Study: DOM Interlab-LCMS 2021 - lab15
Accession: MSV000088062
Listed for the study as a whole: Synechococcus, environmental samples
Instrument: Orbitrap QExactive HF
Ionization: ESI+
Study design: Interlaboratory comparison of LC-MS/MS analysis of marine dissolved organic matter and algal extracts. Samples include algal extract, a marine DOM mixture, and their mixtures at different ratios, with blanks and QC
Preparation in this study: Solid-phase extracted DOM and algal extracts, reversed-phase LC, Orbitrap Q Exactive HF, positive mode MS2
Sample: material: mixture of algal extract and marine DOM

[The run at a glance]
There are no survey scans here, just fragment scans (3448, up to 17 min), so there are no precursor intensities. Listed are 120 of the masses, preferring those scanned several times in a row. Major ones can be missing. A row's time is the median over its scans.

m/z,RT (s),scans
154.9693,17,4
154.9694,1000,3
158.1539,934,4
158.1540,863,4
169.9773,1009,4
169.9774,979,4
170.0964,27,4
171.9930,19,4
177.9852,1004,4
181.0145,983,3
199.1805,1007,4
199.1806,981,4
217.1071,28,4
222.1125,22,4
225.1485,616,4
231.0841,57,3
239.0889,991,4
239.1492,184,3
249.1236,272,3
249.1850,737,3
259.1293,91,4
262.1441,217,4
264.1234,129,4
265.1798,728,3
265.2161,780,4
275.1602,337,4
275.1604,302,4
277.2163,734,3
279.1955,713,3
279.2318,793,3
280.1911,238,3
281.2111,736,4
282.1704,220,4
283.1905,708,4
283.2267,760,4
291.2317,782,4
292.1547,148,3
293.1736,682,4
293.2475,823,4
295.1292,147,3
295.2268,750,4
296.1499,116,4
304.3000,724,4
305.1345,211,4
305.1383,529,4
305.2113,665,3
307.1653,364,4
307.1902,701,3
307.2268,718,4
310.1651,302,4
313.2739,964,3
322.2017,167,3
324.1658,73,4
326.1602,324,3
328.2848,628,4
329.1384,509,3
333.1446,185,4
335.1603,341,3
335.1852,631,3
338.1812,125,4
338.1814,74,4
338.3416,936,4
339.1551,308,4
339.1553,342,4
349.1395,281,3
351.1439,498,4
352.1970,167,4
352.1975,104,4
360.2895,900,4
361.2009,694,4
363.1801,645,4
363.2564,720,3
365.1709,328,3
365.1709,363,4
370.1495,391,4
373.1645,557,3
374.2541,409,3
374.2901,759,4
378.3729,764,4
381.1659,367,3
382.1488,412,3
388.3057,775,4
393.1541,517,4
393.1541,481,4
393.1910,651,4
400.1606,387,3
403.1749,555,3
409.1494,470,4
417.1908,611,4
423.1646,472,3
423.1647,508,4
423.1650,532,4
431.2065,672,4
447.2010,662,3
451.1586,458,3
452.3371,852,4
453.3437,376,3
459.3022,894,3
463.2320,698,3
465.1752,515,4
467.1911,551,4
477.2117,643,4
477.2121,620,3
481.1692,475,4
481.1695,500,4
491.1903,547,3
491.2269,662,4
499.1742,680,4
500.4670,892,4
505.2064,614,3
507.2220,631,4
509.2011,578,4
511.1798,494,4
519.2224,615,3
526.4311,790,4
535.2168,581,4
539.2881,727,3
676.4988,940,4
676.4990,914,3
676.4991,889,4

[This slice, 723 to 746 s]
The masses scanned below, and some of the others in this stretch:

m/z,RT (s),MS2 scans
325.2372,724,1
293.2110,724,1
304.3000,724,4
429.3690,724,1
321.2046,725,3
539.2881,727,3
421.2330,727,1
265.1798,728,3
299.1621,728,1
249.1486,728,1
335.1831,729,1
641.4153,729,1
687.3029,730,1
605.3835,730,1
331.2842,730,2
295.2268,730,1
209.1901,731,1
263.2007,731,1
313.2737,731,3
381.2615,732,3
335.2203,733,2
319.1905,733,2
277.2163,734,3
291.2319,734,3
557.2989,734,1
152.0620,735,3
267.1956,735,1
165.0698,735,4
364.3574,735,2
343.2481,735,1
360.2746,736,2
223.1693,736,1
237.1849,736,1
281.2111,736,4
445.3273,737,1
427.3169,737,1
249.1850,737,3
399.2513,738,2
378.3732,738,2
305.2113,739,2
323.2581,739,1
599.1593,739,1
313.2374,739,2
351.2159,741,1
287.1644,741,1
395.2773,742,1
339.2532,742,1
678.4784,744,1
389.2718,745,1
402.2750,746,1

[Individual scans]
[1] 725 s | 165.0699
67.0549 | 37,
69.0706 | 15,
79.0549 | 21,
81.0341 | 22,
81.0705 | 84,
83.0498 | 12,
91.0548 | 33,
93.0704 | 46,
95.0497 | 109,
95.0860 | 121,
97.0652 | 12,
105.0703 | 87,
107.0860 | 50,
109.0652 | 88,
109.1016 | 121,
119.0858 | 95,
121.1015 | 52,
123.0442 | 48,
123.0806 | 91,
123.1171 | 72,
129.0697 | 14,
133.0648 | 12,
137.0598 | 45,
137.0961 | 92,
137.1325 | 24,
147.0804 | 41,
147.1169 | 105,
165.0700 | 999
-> By mass alone: 91.0548 C7H7+, 69.0706 C5H9+. Often a marker: 91.0548 (benzyl or tropylium); isomers are possible. No confident formula. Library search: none.

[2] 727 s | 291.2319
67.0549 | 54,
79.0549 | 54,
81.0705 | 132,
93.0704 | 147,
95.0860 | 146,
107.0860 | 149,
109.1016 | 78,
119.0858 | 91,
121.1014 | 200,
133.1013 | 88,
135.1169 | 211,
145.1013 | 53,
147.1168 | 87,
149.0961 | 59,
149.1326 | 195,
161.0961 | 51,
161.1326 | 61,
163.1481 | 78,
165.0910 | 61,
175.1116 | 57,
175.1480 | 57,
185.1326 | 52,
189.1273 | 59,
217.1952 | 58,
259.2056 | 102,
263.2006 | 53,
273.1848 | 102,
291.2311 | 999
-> Ion formula C19H31O2+; adduct and structure open.
Assigned peaks:
67.0549 = C5H7+
79.0549 = C6H7+
81.0705 = C6H9+
93.0704 = C7H9+
95.0860 = C7H11+
107.0860 = C8H11+
109.1016 = C8H13+
119.0858 = C9H11+
121.1014 = C9H13+
133.1013 = C10H13+
135.1169 = C10H15+
145.1013 = C11H13+
147.1168 = C11H15+
149.0961 = C10H13O+
149.1326 = C11H17+
161.0961 = C11H13O+
161.1326 = C12H17+
163.1481 = C12H19+
165.0910 = C10H13O2+
175.1116 = C12H15O+
175.1480 = C13H19+
189.1273 = C13H17O+
217.1952 = C16H25+
259.2056 = C18H27O+
263.2006 = C17H27O2+
291.2311 = precursor

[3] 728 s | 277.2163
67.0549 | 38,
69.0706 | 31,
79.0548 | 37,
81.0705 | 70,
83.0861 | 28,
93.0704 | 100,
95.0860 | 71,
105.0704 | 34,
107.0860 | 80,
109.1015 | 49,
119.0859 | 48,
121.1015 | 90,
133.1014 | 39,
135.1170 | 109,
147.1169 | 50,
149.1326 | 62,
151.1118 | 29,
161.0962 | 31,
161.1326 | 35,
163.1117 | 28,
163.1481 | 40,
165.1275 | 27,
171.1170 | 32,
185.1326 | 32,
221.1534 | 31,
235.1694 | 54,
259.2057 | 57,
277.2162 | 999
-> Ion formula C18H29O2+; adduct and structure open.
Assigned peaks:
67.0549 = C5H7+
69.0706 = C5H9+
79.0548 = C6H7+
81.0705 = C6H9+
83.0861 = C6H11+
93.0704 = C7H9+
95.0860 = C7H11+
105.0704 = C8H9+
107.0860 = C8H11+
109.1015 = C8H13+
119.0859 = C9H11+
121.1015 = C9H13+
133.1014 = C10H13+
135.1170 = C10H15+
147.1169 = C11H15+
149.1326 = C11H17+
151.1118 = C10H15O+
161.0962 = C11H13O+
161.1326 = C12H17+
163.1117 = C11H15O+
163.1481 = C12H19+
165.1275 = C11H17O+
221.1534 = C14H21O2+
235.1694 = C15H23O2+
259.2057 = C18H27O+
277.2162 = precursor

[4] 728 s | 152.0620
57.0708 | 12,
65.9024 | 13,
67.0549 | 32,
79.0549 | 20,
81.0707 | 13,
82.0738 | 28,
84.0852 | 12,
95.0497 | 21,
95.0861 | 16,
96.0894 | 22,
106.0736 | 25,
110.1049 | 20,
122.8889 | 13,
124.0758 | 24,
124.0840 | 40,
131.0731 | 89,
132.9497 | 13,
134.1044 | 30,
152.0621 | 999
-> No confident formula. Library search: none.

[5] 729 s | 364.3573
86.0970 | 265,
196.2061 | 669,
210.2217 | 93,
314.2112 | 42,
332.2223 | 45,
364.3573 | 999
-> Best ion formula, uncertain: C24H46NO+.
Assigned peaks:
86.0970 = C5H12N+
196.2061 = C13H26N+
210.2217 = C14H28N+
364.3573 = precursor

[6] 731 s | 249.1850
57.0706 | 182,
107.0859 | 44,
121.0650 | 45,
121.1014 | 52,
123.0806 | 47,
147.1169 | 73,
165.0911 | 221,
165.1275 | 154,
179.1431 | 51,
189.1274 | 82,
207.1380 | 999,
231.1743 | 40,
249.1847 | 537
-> Ion formula C16H25O2+; adduct and structure open.
Assigned peaks:
57.0706 = C4H9+
107.0859 = C8H11+
121.0650 = C8H9O+
121.1014 = C9H13+
123.0806 = C8H11O+
147.1169 = C11H15+
165.0911 = C10H13O2+
165.1275 = C11H17O+
179.1431 = C12H19O+
189.1274 = C13H17O+
207.1380 = C13H19O2+
231.1743 = C16H23O+
249.1847 = precursor

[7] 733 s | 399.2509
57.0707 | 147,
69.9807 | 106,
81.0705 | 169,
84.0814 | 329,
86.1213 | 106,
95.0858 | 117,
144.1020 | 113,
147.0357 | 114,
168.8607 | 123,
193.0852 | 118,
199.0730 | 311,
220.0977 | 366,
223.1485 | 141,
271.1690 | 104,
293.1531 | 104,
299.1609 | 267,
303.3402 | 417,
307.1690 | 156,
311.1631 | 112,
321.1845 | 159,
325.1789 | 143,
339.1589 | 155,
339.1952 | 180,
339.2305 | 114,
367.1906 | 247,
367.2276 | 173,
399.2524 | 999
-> Losses from the precursor: C2H4O2 to 339.2305. By mass alone: 144.1020 C7H14NO2+, 95.0858 C7H11+, 84.0814 C5H10N+, 81.0705 C6H9+, 57.0707 C4H9+. Often a marker: 84.0814 (lysine or pipecolate immonium); isomers are possible. No confident formula. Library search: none.

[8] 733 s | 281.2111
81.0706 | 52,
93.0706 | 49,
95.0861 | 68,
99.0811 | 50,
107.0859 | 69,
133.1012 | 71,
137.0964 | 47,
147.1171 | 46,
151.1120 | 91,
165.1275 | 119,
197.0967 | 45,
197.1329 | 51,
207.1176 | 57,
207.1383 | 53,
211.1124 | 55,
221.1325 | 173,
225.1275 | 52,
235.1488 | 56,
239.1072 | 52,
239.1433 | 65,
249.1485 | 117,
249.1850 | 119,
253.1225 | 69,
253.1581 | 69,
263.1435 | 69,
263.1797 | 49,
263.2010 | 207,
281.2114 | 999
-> Ion formula C17H29O3+; adduct and structure open.
Assigned peaks:
81.0706 = C6H9+
93.0706 = C7H9+
95.0861 = C7H11+
99.0811 = C6H11O+
107.0859 = C8H11+
133.1012 = C10H13+
137.0964 = C9H13O+
147.1171 = C11H15+
151.1120 = C10H15O+
165.1275 = C11H17O+
197.1329 = C15H17+
207.1383 = C13H19O2+
249.1850 = C16H25O2+
263.2010 = C17H27O2+
281.2114 = precursor

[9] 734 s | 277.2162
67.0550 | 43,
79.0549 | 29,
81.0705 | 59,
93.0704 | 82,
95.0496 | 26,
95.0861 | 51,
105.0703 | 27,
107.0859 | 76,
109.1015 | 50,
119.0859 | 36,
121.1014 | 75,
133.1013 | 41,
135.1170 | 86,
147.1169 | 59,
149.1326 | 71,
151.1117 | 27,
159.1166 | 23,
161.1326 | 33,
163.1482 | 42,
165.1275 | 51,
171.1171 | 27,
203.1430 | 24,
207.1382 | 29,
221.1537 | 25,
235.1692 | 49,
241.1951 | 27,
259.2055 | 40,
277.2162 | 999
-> Ion formula C18H29O2+; adduct and structure open.
Assigned peaks:
67.0550 = C5H7+
79.0549 = C6H7+
81.0705 = C6H9+
93.0704 = C7H9+
95.0496 = C6H7O+
95.0861 = C7H11+
105.0703 = C8H9+
107.0859 = C8H11+
109.1015 = C8H13+
119.0859 = C9H11+
121.1014 = C9H13+
133.1013 = C10H13+
135.1170 = C10H15+
147.1169 = C11H15+
149.1326 = C11H17+
151.1117 = C10H15O+
159.1166 = C12H15+
161.1326 = C12H17+
163.1482 = C12H19+
165.1275 = C11H17O+
203.1430 = C14H19O+
207.1382 = C13H19O2+
221.1537 = C14H21O2+
235.1692 = C15H23O2+
241.1951 = C18H25+
259.2055 = C18H27O+
277.2162 = precursor

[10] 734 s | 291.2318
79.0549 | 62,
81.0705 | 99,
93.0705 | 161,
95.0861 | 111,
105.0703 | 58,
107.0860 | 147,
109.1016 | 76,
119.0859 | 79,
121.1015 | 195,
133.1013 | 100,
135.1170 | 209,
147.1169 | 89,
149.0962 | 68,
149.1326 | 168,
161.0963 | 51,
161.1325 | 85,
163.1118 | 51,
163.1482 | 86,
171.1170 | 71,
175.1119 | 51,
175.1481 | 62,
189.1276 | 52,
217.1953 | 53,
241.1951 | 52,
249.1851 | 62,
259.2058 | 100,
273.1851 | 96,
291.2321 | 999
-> Ion formula C19H31O2+; adduct and structure open. Likely class: Fatty Acyls.
Assigned peaks:
79.0549 = C6H7+
81.0705 = C6H9+
93.0705 = C7H9+
95.0861 = C7H11+
105.0703 = C8H9+
107.0860 = C8H11+
109.1016 = C8H13+
119.0859 = C9H11+
121.1015 = C9H13+
133.1013 = C10H13+
135.1170 = C10H15+
147.1169 = C11H15+
149.0962 = C10H13O+
149.1326 = C11H17+
161.0963 = C11H13O+
161.1325 = C12H17+
163.1118 = C11H15O+
163.1482 = C12H19+
175.1119 = C12H15O+
175.1481 = C13H19+
189.1276 = C13H17O+
217.1953 = C16H25+
241.1951 = C18H25+
249.1851 = C16H25O2+
259.2058 = C18H27O+
291.2321 = precursor

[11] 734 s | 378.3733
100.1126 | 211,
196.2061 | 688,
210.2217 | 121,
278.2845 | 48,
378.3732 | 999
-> Ion formula C25H48NO+; adduct and structure open.
Assigned peaks:
100.1126 = C6H14N+
196.2061 = C13H26N+
210.2217 = C14H28N+
278.2845 = C19H36N+
378.3732 = precursor

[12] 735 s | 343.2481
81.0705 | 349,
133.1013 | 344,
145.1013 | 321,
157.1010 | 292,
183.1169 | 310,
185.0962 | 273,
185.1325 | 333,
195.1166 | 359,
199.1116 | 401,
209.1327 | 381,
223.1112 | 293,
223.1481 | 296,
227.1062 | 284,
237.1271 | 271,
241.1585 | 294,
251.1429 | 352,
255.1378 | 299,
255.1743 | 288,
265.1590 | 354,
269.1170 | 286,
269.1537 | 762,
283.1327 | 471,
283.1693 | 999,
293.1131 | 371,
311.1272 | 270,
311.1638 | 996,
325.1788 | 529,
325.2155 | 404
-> By mass alone: 133.1013 C10H13+, 81.0705 C6H9+. No confident formula. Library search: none.

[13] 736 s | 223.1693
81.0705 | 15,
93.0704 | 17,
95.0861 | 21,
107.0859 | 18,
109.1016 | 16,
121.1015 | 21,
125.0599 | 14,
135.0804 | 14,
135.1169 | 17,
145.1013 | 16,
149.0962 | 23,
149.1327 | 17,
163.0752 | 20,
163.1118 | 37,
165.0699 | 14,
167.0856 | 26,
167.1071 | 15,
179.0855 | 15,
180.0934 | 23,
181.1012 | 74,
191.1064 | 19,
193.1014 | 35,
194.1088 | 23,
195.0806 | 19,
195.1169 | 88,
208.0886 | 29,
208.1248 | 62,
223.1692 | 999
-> Best ion formula, uncertain: C14H23O2+.

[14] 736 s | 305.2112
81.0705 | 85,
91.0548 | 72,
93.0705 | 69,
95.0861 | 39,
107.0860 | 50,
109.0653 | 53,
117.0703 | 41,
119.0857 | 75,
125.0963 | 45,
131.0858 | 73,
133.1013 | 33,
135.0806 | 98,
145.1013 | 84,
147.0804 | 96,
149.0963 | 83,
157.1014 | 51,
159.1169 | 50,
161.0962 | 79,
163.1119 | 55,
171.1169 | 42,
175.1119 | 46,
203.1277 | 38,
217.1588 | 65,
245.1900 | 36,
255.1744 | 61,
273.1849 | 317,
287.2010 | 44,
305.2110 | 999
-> Ion formula C19H29O3+; adduct and structure open.
Assigned peaks:
81.0705 = C6H9+
91.0548 = C7H7+
93.0705 = C7H9+
95.0861 = C7H11+
107.0860 = C8H11+
109.0653 = C7H9O+
117.0703 = C9H9+
119.0857 = C9H11+
125.0963 = C8H13O+
131.0858 = C10H11+
133.1013 = C10H13+
135.0806 = C9H11O+
145.1013 = C11H13+
147.0804 = C10H11O+
149.0963 = C10H13O+
157.1014 = C12H13+
159.1169 = C12H15+
161.0962 = C11H13O+
163.1119 = C11H15O+
171.1169 = C13H15+
175.1119 = C12H15O+
217.1588 = C15H21O+
245.1900 = C17H25O+
255.1744 = C18H23O+
273.1849 = C18H25O2+
287.2010 = C19H27O2+
305.2110 = precursor

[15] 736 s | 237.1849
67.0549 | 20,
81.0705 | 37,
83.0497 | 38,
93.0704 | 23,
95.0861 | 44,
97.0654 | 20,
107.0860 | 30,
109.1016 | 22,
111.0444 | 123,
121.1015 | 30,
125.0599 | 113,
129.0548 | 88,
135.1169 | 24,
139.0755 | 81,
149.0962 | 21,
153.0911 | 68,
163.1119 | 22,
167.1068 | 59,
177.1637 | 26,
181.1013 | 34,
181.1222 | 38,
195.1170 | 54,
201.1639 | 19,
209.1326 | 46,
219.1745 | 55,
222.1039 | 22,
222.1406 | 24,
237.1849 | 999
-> Ion formula C15H25O2+; adduct and structure open.
Assigned peaks:
67.0549 = C5H7+
81.0705 = C6H9+
83.0497 = C5H7O+
93.0704 = C7H9+
95.0861 = C7H11+
97.0654 = C6H9O+
107.0860 = C8H11+
109.1016 = C8H13+
111.0444 = C6H7O2+
121.1015 = C9H13+
125.0599 = C7H9O2+
135.1169 = C10H15+
139.0755 = C8H11O2+
149.0962 = C10H13O+
153.0911 = C9H13O2+
163.1119 = C11H15O+
167.1068 = C10H15O2+
177.1637 = C13H21+
181.1222 = C11H17O2+
201.1639 = C15H21+
219.1745 = C15H23O+
237.1849 = precursor

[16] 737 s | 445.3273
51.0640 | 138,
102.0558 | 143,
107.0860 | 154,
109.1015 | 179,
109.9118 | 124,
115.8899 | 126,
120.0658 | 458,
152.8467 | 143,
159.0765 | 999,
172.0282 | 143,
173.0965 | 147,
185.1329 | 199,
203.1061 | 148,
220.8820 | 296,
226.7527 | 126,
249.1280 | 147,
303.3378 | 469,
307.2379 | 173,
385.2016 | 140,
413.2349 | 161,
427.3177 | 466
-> Best ion formula, uncertain: C23H45N2O6+.
Possible structures for C23H44N2O6 [M+H]+ (probability):
CCCCCCCCCCCC(=O)NC(C(=O)NC(C(=O)O)C(C)O)C(O)CCCC (14%)
CCCCCCCCCCCCCC(=O)NC(C(=O)NC(C(=O)O)C(C)O)C(O)CC (5%)
none of these (81%)
Assigned peaks:
102.0558 = C4H8NO2+
107.0860 = C8H11+
109.1015 = C8H13+
120.0658 = C4H10NO3+
159.0765 = C6H11N2O3+
173.0965 = C12H13O+
185.1329 = C14H17+
427.3177 = C23H43N2O5+

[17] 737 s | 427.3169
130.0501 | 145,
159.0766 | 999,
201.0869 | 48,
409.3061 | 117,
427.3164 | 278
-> Best ion formula, uncertain: C23H43N2O5+.
Assigned peaks:
130.0501 = C5H8NO3+
159.0766 = C6H11N2O3+
201.0869 = C8H13N2O4+
409.3061 = C23H41N2O4+
427.3164 = precursor

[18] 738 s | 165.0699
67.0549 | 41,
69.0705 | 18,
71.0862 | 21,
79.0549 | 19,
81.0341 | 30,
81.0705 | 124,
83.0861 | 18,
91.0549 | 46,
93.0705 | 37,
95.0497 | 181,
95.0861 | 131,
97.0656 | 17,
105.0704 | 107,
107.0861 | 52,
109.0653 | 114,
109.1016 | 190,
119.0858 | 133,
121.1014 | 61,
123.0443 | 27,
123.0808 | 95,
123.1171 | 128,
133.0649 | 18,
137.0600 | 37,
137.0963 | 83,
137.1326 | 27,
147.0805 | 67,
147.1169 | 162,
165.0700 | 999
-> By mass alone: 91.0549 C7H7+, 83.0861 C6H11+, 71.0862 C5H11+, 69.0705 C5H9+. Often a marker: 91.0549 (benzyl or tropylium); isomers are possible. No confident formula. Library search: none.

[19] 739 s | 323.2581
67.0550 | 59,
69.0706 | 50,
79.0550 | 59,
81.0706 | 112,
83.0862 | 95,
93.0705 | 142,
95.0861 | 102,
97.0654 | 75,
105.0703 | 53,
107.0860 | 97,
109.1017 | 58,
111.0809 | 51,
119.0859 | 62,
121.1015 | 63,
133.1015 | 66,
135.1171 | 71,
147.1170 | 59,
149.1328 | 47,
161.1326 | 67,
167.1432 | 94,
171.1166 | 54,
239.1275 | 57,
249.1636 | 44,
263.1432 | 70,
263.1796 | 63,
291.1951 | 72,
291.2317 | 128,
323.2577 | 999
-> Ion formula C20H35O3+; adduct and structure open.
Assigned peaks:
67.0550 = C5H7+
69.0706 = C5H9+
79.0550 = C6H7+
81.0706 = C6H9+
83.0862 = C6H11+
93.0705 = C7H9+
95.0861 = C7H11+
97.0654 = C6H9O+
105.0703 = C8H9+
107.0860 = C8H11+
109.1017 = C8H13+
111.0809 = C7H11O+
119.0859 = C9H11+
121.1015 = C9H13+
133.1015 = C10H13+
135.1171 = C10H15+
147.1170 = C11H15+
149.1328 = C11H17+
161.1326 = C12H17+
167.1432 = C11H19O+
171.1166 = C13H15+
291.2317 = C19H31O2+
323.2577 = precursor

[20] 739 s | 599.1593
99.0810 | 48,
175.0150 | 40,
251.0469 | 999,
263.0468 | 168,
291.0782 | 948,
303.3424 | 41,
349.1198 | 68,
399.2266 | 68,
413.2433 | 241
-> Likely formula C30H32O9P2 ([M+H]+, ion C30H33O9P2+). Likely class: Organic phosphoric acids and derivatives.
Possible structures for C30H32O9P2 [M+H]+ (probability):
CC(COP(=O)(Oc1ccccc1)Oc1ccccc1)OC(C)COP(=O)(Oc1ccccc1)Oc1ccccc1 (11%)
O=P(OCCCOCCCOP(=O)(Oc1ccccc1)Oc1ccccc1)(Oc1ccccc1)Oc1ccccc1 (in silico) (6%)
CC(COCC(C)OP(=O)(Oc1ccccc1)Oc1ccccc1)OP(=O)(Oc1ccccc1)Oc1ccccc1 (in silico) (4%)
none of these (79%)
Assigned peaks:
99.0810 = C6H11O+
175.0150 = C6H8O4P+
251.0469 = C12H12O4P+
263.0468 = C13H12O4P+
291.0782 = C15H16O4P+
349.1198 = C18H22O5P+

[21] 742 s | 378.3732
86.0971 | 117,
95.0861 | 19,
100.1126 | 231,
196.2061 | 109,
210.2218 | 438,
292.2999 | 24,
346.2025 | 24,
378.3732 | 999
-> Best ion formula, uncertain: C25H48NO+.
Assigned peaks:
86.0971 = C5H12N+
95.0861 = C7H11+
100.1126 = C6H14N+
196.2061 = C13H26N+
210.2218 = C14H28N+
292.2999 = C20H38N+
378.3732 = precursor

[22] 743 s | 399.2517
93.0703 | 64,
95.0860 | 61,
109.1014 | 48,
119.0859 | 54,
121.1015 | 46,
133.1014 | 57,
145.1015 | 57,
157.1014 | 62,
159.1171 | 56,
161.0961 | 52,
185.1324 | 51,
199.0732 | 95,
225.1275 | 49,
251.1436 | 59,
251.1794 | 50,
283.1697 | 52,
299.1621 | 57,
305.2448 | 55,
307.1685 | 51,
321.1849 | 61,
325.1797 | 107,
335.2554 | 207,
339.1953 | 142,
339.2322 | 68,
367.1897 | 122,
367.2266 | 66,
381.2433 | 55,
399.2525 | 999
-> Best ion formula, uncertain: C18H40O7P+. This scan alone may not settle the call.

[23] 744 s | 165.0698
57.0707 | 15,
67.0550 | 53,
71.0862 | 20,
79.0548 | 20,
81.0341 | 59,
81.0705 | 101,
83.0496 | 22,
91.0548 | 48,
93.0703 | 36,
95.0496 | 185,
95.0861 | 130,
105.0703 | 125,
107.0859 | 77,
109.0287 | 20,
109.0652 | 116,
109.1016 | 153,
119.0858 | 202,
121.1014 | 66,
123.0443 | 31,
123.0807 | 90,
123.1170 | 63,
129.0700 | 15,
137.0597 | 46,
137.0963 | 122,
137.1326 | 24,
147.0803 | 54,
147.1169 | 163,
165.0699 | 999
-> By mass alone: 91.0548 C7H7+, 71.0862 C5H11+. Often a marker: 91.0548 (benzyl or tropylium); isomers are possible. No confident formula. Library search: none.

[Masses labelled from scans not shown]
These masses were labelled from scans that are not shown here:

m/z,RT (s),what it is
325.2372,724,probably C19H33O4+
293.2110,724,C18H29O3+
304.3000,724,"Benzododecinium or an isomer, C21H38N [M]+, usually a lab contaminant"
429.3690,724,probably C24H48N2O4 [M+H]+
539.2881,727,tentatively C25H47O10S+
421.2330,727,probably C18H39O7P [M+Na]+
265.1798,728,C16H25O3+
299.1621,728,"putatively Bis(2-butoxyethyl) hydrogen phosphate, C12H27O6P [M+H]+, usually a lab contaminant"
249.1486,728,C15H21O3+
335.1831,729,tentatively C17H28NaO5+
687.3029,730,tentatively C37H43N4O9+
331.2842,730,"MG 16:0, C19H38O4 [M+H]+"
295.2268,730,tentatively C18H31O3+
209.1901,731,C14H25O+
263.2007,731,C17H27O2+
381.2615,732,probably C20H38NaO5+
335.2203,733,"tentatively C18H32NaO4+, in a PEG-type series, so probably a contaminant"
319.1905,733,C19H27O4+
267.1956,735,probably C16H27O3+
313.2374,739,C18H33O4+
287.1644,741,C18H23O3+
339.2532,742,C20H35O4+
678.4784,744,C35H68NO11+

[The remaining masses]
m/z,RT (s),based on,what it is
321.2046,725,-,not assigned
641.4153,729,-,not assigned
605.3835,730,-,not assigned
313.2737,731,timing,probably [M+H-H2O]+ of the molecule that gives 331.2842 (MG 16:0)
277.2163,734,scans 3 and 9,C18H29O2+
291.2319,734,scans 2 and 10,C19H31O2+
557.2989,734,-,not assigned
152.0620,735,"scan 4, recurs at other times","not assigned (perhaps background, or a peak's tail)"
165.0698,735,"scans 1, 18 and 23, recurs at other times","not assigned (perhaps background, or a peak's tail)"
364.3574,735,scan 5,tentatively C24H46NO+
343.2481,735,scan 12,not assigned
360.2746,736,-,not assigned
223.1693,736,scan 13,tentatively C14H23O2+
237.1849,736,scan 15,C15H25O2+
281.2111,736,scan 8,C17H29O3+
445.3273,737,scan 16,tentatively C23H45N2O6+
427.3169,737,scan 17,tentatively C23H43N2O5+
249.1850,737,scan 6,C16H25O2+
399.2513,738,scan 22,tentatively C18H40O7P+
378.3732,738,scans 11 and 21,C25H48NO+
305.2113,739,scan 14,C19H29O3+
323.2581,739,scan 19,C20H35O3+
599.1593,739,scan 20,probably C30H32O9P2 [M+H]+
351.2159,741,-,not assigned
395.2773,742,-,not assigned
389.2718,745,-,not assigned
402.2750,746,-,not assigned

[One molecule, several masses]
- At 730 s, 2 masses probably come from one molecule, MG 16:0 (C19H38O4): 331.2842 [M+H]+ and 313.2737 [M+H-H2O]+.